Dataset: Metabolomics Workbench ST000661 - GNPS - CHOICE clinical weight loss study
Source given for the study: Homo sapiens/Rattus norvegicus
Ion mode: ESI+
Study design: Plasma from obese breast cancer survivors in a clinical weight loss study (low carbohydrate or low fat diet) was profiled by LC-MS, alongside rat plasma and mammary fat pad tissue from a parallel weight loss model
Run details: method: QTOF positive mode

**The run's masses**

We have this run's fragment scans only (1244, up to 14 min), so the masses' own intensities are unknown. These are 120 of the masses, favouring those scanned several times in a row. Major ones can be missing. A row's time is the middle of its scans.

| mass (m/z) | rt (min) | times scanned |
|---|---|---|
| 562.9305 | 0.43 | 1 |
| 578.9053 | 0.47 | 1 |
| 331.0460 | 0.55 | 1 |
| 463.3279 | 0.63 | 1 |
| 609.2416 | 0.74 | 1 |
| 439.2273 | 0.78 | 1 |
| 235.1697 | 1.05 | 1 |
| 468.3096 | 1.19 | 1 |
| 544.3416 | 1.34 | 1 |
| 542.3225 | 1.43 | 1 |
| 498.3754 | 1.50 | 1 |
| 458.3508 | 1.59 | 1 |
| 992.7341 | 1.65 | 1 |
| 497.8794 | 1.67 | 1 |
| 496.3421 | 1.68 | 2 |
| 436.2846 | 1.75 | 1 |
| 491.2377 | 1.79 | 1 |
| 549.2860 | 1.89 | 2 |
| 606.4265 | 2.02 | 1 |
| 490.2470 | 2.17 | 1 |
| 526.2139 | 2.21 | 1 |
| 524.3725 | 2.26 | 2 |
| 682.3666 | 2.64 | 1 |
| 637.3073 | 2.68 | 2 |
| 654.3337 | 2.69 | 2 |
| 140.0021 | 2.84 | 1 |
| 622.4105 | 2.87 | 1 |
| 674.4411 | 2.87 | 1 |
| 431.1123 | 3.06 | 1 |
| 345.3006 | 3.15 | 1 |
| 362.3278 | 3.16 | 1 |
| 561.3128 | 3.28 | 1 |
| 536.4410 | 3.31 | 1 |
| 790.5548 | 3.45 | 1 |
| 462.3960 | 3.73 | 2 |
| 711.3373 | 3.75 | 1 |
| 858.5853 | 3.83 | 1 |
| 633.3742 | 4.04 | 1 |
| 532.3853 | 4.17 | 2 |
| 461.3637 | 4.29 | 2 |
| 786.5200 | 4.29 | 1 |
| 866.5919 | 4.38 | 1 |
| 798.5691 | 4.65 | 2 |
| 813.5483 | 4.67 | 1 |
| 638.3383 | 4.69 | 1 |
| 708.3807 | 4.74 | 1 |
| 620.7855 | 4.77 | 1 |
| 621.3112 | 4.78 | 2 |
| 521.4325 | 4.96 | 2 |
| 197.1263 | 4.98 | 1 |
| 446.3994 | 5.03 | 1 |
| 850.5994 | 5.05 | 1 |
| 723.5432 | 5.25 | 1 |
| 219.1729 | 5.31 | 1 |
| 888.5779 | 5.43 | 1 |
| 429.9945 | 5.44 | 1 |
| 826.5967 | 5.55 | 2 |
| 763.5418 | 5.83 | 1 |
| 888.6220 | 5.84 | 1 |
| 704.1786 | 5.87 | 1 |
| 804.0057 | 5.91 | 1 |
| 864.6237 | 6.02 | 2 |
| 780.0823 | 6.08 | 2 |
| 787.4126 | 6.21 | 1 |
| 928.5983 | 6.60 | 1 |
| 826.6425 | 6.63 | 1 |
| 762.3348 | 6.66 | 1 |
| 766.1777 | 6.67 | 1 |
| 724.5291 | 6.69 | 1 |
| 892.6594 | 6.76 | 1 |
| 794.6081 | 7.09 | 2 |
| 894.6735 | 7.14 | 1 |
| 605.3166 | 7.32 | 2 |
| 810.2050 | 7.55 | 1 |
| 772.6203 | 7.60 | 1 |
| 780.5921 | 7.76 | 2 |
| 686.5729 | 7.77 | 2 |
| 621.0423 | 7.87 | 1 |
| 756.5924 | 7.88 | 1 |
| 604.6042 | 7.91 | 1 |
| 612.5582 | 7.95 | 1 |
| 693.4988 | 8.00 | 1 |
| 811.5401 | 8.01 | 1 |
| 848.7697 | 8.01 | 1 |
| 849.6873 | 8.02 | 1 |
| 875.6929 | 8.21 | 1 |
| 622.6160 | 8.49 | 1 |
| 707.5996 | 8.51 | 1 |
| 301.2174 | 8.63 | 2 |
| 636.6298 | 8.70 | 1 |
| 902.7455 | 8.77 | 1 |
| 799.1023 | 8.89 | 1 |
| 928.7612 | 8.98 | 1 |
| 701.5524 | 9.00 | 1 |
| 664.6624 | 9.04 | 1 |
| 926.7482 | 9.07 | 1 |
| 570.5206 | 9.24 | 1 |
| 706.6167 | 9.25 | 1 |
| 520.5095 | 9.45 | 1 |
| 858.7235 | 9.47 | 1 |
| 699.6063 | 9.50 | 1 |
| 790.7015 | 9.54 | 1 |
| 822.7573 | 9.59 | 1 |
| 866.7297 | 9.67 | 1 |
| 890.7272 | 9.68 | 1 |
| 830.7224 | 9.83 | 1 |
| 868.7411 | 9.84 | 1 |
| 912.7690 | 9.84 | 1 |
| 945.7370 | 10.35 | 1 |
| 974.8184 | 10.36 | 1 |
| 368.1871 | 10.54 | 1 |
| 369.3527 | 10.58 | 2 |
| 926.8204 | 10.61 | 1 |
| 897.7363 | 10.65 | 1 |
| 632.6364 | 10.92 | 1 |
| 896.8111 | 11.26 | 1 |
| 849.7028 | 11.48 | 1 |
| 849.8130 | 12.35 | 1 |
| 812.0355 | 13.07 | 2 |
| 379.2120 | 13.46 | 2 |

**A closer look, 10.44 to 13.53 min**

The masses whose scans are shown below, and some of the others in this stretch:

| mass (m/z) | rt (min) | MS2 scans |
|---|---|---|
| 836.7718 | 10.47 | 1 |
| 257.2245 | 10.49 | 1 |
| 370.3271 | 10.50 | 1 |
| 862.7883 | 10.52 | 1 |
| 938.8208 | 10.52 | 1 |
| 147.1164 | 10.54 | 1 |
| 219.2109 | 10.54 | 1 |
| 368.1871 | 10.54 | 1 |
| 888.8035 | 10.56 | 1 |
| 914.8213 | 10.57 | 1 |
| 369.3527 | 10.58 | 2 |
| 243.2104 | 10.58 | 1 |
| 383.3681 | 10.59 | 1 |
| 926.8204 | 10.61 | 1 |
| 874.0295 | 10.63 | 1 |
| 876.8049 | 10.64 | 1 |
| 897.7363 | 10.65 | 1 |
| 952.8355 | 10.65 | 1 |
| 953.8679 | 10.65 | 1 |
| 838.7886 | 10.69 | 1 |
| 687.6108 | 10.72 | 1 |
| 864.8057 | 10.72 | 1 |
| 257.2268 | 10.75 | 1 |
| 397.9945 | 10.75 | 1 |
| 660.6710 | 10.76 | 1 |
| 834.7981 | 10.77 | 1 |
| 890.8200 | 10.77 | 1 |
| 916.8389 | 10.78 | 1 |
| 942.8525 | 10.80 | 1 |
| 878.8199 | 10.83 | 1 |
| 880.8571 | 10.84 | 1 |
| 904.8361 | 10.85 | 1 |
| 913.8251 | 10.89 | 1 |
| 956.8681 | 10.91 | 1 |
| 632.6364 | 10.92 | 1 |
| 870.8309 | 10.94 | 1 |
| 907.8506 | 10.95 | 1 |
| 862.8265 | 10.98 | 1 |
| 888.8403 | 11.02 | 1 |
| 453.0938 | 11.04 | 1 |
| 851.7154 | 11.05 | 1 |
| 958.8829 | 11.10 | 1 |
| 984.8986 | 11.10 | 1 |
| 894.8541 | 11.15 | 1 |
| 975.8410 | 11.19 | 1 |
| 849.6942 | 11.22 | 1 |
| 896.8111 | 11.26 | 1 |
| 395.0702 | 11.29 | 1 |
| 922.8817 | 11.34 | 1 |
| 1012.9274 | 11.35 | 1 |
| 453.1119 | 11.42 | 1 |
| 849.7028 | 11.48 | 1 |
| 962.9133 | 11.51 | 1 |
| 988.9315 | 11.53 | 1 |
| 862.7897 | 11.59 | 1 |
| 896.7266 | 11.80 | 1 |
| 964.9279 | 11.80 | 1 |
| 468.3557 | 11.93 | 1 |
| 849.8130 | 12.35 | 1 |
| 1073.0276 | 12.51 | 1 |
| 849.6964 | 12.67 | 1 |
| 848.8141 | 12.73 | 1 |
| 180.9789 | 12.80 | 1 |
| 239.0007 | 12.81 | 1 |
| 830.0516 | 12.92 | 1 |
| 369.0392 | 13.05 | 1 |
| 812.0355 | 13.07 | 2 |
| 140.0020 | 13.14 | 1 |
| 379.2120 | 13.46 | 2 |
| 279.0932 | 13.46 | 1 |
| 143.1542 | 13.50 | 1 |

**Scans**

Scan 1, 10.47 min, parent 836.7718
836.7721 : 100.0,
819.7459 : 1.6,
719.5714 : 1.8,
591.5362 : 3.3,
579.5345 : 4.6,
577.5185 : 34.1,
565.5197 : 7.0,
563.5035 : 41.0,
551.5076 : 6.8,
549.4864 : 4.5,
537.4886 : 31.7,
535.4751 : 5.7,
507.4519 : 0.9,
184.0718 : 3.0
Lipid: TG 49:1 (C52H98O6, [M+NH4]+).
Assigned peaks: 535.4751 = C34H63O4+; 537.4886 = C34H65O4+; 549.4864 = C35H65O4+; 551.5076 = C35H67O4+; 563.5035 = C36H67O4+; 565.5197 = C36H69O4+; 577.5185 = C37H69O4+; 579.5345 = C37H71O4+; 591.5362 = C38H71O4+; 836.7721 = C52H102NO6+ precursor

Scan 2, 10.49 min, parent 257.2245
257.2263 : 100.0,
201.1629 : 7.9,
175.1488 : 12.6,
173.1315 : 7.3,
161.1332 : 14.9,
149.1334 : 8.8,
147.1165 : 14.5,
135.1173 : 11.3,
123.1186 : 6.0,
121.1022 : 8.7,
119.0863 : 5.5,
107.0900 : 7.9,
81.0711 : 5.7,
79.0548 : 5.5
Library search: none. Candidate ion formulas, none certain: C14H29N2O2+, score 0.10. Fragments with one fitting formula: 149.1334 C11H17+, 147.1165 C11H15+, 135.1173 C10H15+, 121.1022 C9H13+, 79.0548 C6H7+.

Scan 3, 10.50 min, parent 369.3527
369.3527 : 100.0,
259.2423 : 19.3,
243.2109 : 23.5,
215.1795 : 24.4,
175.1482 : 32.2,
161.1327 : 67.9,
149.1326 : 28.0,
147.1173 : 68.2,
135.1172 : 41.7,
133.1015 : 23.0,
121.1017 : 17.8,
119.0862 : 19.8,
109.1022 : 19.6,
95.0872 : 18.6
The ion is C27H45+. Class: Steroids and steroid derivatives.
Assigned peaks: 109.1022 = C8H13+; 119.0862 = C9H11+; 121.1017 = C9H13+; 133.1015 = C10H13+; 135.1172 = C10H15+; 147.1173 = C11H15+; 149.1326 = C11H17+; 161.1327 = C12H17+; 175.1482 = C13H19+; 215.1795 = C16H23+; 243.2109 = C18H27+; 259.2423 = C19H31+; 369.3527 = C27H45+ precursor

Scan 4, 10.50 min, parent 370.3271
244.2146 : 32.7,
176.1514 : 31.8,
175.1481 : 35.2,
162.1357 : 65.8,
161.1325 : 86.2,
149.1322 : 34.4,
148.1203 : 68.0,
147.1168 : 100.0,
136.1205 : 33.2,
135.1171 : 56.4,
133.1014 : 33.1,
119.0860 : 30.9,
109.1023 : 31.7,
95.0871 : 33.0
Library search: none. No confident formula. Fragments with one fitting formula: 161.1325 C12H17+, 149.1322 C11H17+, 147.1168 C11H15+, 135.1171 C10H15+, 133.1014 C10H13+, 119.0860 C9H11+, 109.1023 C8H13+.

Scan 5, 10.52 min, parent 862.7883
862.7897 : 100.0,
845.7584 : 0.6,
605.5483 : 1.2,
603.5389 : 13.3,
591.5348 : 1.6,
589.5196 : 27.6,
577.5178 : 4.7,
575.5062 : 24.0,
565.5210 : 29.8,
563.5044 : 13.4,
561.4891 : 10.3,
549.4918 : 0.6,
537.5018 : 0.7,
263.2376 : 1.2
Lipid: TG 51:2 (C54H100O6, [M+NH4]+).
Assigned peaks: 263.2376 = C18H31O+; 561.4891 = C36H65O4+; 563.5044 = C36H67O4+; 565.5210 = C36H69O4+; 575.5062 = C37H67O4+; 577.5178 = C37H69O4+; 589.5196 = C38H69O4+; 591.5348 = C38H71O4+; 603.5389 = C39H71O4+; 862.7897 = C54H104NO6+ precursor

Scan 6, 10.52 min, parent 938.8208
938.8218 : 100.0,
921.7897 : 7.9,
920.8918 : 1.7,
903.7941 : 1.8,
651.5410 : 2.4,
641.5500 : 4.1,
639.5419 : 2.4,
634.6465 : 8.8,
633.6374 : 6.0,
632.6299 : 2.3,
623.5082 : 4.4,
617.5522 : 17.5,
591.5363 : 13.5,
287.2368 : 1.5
Level 3: TG 57:6 | C60H104O6 | [M+NH4]+.
Assigned peaks: 287.2368 = C20H31O+; 591.5363 = C38H71O4+; 617.5522 = C40H73O4+; 623.5082 = C41H67O4+; 632.6299 = C46H80+•; 633.6374 = C46H81+; 634.6465 = C46H82+•; 641.5500 = C42H73O4+; 651.5410 = C39H73NO6+•; 921.7897 = C60H105O6+ (NH3 lost); 938.8218 = C60H108NO6+ precursor

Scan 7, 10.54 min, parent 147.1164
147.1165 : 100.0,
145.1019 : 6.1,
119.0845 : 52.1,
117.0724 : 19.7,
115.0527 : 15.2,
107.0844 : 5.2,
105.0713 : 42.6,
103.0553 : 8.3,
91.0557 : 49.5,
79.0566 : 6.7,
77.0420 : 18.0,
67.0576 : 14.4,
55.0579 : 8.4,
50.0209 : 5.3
Tentative composition C11H15+. A better scan would help confirm this.

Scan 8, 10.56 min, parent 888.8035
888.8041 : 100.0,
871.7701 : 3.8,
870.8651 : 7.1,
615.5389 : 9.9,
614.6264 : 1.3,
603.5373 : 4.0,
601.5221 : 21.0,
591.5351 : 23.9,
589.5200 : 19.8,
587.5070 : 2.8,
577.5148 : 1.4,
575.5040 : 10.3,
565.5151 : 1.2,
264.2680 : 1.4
triacylglycerol; TG 53:3; C56H102O6; [M+NH4]+.
Assigned peaks: 264.2680 = C18H34N+; 575.5040 = C37H67O4+; 587.5070 = C38H67O4+; 589.5200 = C38H69O4+; 591.5351 = C38H71O4+; 601.5221 = C39H69O4+; 603.5373 = C39H71O4+; 614.6264 = C42H80NO+; 615.5389 = C40H71O4+; 888.8041 = C56H106NO6+ precursor

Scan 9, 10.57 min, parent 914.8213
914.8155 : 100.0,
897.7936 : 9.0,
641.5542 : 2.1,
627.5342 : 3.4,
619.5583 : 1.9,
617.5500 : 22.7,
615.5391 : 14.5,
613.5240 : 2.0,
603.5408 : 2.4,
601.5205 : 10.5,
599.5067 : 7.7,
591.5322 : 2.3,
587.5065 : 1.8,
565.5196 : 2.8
Lipid: TG 55:4 (C58H104O6, [M+NH4]+).
Assigned peaks: 565.5196 = C36H69O4+; 587.5065 = C38H67O4+; 599.5067 = C39H67O4+; 601.5205 = C39H69O4+; 613.5240 = C40H69O4+; 615.5391 = C40H71O4+; 617.5500 = C40H73O4+; 627.5342 = C41H71O4+; 641.5542 = C42H73O4+; 897.7936 = C58H105O6+ (NH3 lost); 914.8155 = C58H108NO6+ precursor

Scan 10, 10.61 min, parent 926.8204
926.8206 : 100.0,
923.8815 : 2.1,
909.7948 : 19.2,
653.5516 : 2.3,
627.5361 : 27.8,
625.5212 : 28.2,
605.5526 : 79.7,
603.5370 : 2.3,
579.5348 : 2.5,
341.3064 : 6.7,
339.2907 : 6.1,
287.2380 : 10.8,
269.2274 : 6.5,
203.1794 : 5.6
[M+NH4]+ of TG 56:5, C59H104O6 (rule-based lipid annotation). Only the total of carbons and double bonds is known.
Assigned peaks: 203.1794 = C15H23+; 269.2274 = C20H29+; 287.2380 = C20H31O+; 339.2907 = C21H39O3+; 341.3064 = C21H41O3+; 605.5526 = C39H73O4+; 625.5212 = C41H69O4+; 627.5361 = C41H71O4+; 909.7948 = C59H105O6+ (NH3 lost); 926.8206 = C59H108NO6+ precursor

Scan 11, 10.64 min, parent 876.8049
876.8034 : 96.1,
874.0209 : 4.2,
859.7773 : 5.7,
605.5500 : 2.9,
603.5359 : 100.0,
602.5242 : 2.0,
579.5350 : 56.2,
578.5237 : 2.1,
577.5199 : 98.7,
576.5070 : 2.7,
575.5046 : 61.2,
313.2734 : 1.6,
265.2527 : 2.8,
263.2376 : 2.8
Lipid: TG 52:2 (C55H102O6, [M+NH4]+).
Assigned peaks: 575.5046 = C37H67O4+; 577.5199 = C37H69O4+; 579.5350 = C37H71O4+; 603.5359 = C39H71O4+; 859.7773 = C55H103O6+ (NH3 lost); 876.8034 = C55H106NO6+ precursor

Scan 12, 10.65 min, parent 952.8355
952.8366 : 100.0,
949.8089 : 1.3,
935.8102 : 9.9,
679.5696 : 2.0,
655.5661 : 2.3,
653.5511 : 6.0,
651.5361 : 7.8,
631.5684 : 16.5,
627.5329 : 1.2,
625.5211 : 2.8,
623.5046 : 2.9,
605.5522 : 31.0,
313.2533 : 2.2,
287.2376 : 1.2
triacylglycerol; TG 58:6; C61H106O6; [M+NH4]+.
Assigned peaks: 313.2533 = C22H33O+; 605.5522 = C39H73O4+; 623.5046 = C41H67O4+; 625.5211 = C41H69O4+; 627.5329 = C41H71O4+; 631.5684 = C41H75O4+; 651.5361 = C43H71O4+; 653.5511 = C43H73O4+; 655.5661 = C43H75O4+; 679.5696 = C45H75O4+; 935.8102 = C61H107O6+ (NH3 lost); 952.8366 = C61H110NO6+ precursor

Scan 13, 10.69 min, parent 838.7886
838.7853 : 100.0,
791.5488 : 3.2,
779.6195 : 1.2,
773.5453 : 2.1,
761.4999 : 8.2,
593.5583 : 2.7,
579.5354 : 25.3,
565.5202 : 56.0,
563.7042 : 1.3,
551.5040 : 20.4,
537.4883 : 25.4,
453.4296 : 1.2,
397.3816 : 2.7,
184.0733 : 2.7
Level 3: TG 49:0 | C52H100O6 | [M+NH4]+.
Assigned peaks: 397.3816 = C29H49+; 537.4883 = C34H65O4+; 551.5040 = C35H67O4+; 565.5202 = C36H69O4+; 579.5354 = C37H71O4+; 838.7853 = C52H104NO6+ precursor

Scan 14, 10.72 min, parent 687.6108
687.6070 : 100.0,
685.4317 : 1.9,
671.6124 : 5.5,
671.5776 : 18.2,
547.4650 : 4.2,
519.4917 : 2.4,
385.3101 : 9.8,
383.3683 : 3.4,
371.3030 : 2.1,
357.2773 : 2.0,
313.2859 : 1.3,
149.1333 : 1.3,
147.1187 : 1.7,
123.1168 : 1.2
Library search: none. No confident formula. Fragments with one fitting formula: 149.1333 C11H17+, 123.1168 C9H15+.

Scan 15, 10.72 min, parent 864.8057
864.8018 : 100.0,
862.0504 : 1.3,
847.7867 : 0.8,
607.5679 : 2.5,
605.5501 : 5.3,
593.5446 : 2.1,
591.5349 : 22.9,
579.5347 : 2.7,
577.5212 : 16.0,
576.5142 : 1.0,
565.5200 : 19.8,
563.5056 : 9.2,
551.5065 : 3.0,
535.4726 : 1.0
triacylglycerol; TG 51:1; C54H102O6; [M+NH4]+.
Assigned peaks: 535.4726 = C34H63O4+; 551.5065 = C35H67O4+; 563.5056 = C36H67O4+; 565.5200 = C36H69O4+; 577.5212 = C37H69O4+; 579.5347 = C37H71O4+; 591.5349 = C38H71O4+; 605.5501 = C39H73O4+; 607.5679 = C39H75O4+; 864.8018 = C54H106NO6+ precursor

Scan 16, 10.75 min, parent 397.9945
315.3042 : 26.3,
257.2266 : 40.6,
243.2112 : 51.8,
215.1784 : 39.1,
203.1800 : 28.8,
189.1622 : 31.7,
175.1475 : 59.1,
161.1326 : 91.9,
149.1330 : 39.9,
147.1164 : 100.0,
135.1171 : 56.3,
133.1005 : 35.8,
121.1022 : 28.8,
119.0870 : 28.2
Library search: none. No confident formula. Fragments with one fitting formula: 161.1326 C12H17+, 149.1330 C11H17+, 147.1164 C11H15+, 135.1171 C10H15+, 121.1022 C9H13+.

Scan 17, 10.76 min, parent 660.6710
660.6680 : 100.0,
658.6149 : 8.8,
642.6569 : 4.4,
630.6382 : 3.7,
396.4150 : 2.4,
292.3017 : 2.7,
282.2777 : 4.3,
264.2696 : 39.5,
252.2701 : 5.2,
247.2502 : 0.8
The fragments point to ceramide: Cer 18:1;O2/26:0, C44H87NO3, [M+H-H2O]+.
Assigned peaks: 252.2701 = C17H34N+; 264.2696 = C18H34N+; 292.3017 = C20H38N+; 642.6569 = C44H84NO+ (H2O lost); 660.6680 = C44H86NO2+ precursor

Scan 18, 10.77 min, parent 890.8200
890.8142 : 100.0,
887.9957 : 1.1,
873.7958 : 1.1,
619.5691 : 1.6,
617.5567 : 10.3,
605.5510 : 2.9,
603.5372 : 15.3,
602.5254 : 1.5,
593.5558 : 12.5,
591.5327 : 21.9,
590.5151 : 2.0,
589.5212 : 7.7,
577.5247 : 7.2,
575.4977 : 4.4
triacylglycerol; TG 53:2; C56H104O6; [M+NH4]+.
Assigned peaks: 589.5212 = C38H69O4+; 590.5151 = C37H68NO4+; 603.5372 = C39H71O4+; 605.5510 = C39H73O4+; 619.5691 = C40H75O4+; 873.7958 = C56H105O6+ (NH3 lost); 890.8142 = C56H108NO6+ precursor

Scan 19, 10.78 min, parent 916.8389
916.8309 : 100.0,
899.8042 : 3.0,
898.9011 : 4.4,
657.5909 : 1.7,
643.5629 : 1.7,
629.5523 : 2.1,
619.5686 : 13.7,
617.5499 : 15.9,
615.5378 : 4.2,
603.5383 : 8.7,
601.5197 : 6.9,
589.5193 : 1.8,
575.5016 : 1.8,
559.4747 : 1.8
triacylglycerol; TG 55:3; C58H106O6; [M+NH4]+.
Assigned peaks: 559.4747 = C36H63O4+; 575.5016 = C37H67O4+; 589.5193 = C38H69O4+; 601.5197 = C39H69O4+; 603.5383 = C39H71O4+; 615.5378 = C40H71O4+; 617.5499 = C40H73O4+; 619.5686 = C40H75O4+; 629.5523 = C41H73O4+; 899.8042 = C58H107O6+ (NH3 lost); 916.8309 = C58H110NO6+ precursor

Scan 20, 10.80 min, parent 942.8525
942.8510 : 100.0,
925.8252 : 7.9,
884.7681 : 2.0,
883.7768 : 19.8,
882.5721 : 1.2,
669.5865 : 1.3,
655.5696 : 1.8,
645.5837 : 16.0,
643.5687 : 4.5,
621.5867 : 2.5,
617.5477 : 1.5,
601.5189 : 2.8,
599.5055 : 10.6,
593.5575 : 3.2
Level 3: TG 57:4 | C60H108O6 | [M+NH4]+.
Assigned peaks: 593.5575 = C41H71NO+•; 599.5055 = C39H67O4+; 601.5189 = C39H69O4+; 643.5687 = C42H75O4+; 645.5837 = C42H77O4+; 655.5696 = C43H75O4+; 669.5865 = C44H77O4+; 883.7768 = C57H103O6+ (C3H9N lost); 884.7681 = C56H102NO6+ (C4H10 lost); 925.8252 = C60H109O6+ (NH3 lost); 942.8510 = C60H112NO6+ precursor

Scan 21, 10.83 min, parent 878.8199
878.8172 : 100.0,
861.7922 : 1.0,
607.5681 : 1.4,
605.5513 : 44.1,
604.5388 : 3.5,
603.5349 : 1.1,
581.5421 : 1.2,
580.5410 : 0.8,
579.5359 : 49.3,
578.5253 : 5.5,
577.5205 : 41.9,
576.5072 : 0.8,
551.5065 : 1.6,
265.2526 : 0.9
Level 3: TG 52:1 | C55H104O6 | [M+NH4]+. Only the total of carbons and double bonds is known.
Assigned peaks: 577.5205 = C37H69O4+; 579.5359 = C37H71O4+; 605.5513 = C39H73O4+; 878.8172 = C55H108NO6+ precursor

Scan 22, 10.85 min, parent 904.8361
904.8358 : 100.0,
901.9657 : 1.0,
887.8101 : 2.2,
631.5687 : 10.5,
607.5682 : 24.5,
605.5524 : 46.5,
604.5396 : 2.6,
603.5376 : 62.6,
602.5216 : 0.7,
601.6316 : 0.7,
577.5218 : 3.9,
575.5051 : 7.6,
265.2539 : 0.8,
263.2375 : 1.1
[M+NH4]+ of TG 54:2, C57H106O6 (rule-based lipid annotation).
Assigned peaks: 575.5051 = C37H67O4+; 577.5218 = C37H69O4+; 603.5376 = C39H71O4+; 605.5524 = C39H73O4+; 607.5682 = C39H75O4+; 631.5687 = C41H75O4+; 904.8358 = C57H110NO6+ precursor

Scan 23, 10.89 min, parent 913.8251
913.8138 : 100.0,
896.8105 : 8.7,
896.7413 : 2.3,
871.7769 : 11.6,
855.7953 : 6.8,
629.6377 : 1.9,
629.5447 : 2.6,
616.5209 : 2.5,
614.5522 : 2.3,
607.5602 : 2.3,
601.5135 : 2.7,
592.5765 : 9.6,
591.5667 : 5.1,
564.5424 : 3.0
Tentative composition C59H109O6+.

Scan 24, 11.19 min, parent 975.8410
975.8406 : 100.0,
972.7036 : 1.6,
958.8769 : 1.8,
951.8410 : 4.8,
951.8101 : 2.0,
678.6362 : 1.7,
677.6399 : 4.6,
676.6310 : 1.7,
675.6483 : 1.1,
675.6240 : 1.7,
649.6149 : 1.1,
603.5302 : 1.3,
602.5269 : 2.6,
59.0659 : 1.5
Tentative composition C62H112NaO6+.
Assigned peaks: 675.6240 = C42H84NaO4+; 675.6483 = C48H83O+; 677.6399 = C42H86NaO4+; 678.6362 = C47H82O2+•; 975.8406 = C62H112NaO6+ precursor

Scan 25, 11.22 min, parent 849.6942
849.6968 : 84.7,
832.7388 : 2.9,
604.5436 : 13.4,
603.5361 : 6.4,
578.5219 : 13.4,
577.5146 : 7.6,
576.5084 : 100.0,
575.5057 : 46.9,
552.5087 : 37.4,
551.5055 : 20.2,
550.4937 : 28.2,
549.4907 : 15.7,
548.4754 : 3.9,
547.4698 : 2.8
Tentative composition C53H94NaO6+.
Assigned peaks: 549.4907 = C35H65O4+; 849.6968 = C53H94NaO6+ precursor

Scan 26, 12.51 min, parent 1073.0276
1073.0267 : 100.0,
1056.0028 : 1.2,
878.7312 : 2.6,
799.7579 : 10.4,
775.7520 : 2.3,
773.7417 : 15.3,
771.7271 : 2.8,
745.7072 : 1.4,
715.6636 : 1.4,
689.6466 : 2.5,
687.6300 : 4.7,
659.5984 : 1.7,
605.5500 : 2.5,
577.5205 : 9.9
Tentative composition C69H134NO6+.
Assigned peaks: 605.5500 = C39H73O4+; 659.5984 = C43H79O4+; 687.6300 = C45H83O4+; 689.6466 = C45H85O4+; 715.6636 = C47H87O4+; 745.7072 = C49H93O4+; 771.7271 = C51H95O4+; 773.7417 = C51H97O4+; 775.7520 = C51H99O4+; 799.7579 = C53H99O4+; 1056.0028 = C69H131O6+ (NH3 lost); 1073.0267 = C69H134NO6+ precursor

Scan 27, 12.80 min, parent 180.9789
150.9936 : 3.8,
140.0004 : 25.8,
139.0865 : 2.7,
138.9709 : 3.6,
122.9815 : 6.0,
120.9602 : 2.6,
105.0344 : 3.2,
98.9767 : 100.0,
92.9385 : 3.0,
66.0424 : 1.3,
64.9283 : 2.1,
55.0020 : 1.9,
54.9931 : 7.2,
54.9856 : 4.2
Likely inorganic or metal-containing ion.

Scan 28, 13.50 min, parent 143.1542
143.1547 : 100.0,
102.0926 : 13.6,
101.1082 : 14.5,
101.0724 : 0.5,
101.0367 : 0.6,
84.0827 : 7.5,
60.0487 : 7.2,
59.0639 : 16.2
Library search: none. No confident formula. Mass differences fit C3H6 to 101.1082. Fragments with one fitting formula: 101.1082 C5H13N2+.

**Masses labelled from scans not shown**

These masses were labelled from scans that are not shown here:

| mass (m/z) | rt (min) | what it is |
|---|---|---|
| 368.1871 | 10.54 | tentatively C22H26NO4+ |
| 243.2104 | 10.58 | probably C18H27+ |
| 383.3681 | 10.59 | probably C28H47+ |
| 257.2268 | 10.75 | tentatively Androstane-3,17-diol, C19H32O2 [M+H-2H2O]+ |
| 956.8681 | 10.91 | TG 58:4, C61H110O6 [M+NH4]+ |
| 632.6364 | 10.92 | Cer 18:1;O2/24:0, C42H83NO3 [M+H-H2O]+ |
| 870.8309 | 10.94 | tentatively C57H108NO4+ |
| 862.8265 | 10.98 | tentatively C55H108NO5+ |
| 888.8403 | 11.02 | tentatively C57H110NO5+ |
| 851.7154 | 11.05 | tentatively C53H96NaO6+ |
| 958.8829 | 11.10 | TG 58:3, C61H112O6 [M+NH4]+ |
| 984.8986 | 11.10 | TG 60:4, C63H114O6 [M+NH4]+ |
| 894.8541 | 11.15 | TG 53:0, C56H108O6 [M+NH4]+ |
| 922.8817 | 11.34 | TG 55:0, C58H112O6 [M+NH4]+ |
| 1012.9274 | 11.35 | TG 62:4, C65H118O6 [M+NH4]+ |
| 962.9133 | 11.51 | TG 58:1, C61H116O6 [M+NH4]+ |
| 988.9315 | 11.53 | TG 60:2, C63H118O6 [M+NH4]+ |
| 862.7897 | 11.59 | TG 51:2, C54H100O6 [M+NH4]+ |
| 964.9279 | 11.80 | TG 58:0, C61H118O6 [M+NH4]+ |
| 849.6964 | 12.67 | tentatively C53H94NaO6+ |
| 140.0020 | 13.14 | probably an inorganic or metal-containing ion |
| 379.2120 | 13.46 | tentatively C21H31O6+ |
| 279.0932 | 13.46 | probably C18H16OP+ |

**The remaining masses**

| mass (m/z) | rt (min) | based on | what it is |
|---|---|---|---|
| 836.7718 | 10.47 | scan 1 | TG 49:1, C52H98O6 [M+NH4]+ |
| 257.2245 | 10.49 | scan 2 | not assigned |
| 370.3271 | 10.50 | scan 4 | not assigned |
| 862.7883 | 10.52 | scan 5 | TG 51:2, C54H100O6 [M+NH4]+ |
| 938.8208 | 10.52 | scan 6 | TG 57:6, C60H104O6 [M+NH4]+ |
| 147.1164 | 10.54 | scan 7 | tentatively C11H15+ |
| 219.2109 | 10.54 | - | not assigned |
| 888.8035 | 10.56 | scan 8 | TG 53:3, C56H102O6 [M+NH4]+ |
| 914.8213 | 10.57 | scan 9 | TG 55:4, C58H104O6 [M+NH4]+ |
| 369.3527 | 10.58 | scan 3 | C27H45+ |
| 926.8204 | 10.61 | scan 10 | TG 56:5, C59H104O6 [M+NH4]+ |
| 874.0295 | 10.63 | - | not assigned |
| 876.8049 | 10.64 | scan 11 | TG 52:2, C55H102O6 [M+NH4]+ |
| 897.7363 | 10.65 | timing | probably [M+K]+ of the molecule that gives 876.8049 (TG 52:2) |
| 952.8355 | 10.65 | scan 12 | TG 58:6, C61H106O6 [M+NH4]+ |
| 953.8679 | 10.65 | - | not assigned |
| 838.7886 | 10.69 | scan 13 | TG 49:0, C52H100O6 [M+NH4]+ |
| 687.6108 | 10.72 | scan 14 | not assigned |
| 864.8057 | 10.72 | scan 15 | TG 51:1, C54H102O6 [M+NH4]+ |
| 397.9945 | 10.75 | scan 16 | not assigned |
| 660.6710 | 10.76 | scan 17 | Cer 18:1;O2/26:0, C44H87NO3 [M+H-H2O]+ |
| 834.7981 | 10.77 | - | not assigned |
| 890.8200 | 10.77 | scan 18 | TG 53:2, C56H104O6 [M+NH4]+ |
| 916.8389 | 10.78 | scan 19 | TG 55:3, C58H106O6 [M+NH4]+ |
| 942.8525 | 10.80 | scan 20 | TG 57:4, C60H108O6 [M+NH4]+ |
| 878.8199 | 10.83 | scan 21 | TG 52:1, C55H104O6 [M+NH4]+ |
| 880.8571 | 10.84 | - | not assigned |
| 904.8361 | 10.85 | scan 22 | TG 54:2, C57H106O6 [M+NH4]+ |
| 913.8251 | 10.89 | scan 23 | tentatively C59H109O6+ |
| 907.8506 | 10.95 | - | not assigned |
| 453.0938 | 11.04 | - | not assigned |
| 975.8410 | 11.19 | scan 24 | tentatively C62H112NaO6+ |
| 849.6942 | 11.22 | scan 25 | tentatively C53H94NaO6+ |
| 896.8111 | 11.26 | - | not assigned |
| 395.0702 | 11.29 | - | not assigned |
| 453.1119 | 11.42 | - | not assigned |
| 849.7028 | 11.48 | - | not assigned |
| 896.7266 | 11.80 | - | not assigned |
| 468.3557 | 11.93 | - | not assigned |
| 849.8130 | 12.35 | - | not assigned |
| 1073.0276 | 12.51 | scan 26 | tentatively C69H134NO6+ |
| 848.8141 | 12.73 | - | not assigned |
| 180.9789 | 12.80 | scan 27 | probably an inorganic or metal-containing ion |
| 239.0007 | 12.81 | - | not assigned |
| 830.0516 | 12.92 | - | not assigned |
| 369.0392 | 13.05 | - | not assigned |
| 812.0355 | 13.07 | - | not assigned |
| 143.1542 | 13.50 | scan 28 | not assigned |

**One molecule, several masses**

- At 10.64 min, 2 masses probably come from one molecule, TG 52:2 (C55H102O6): 876.8049 [M+NH4]+ and 897.7363 [M+K]+.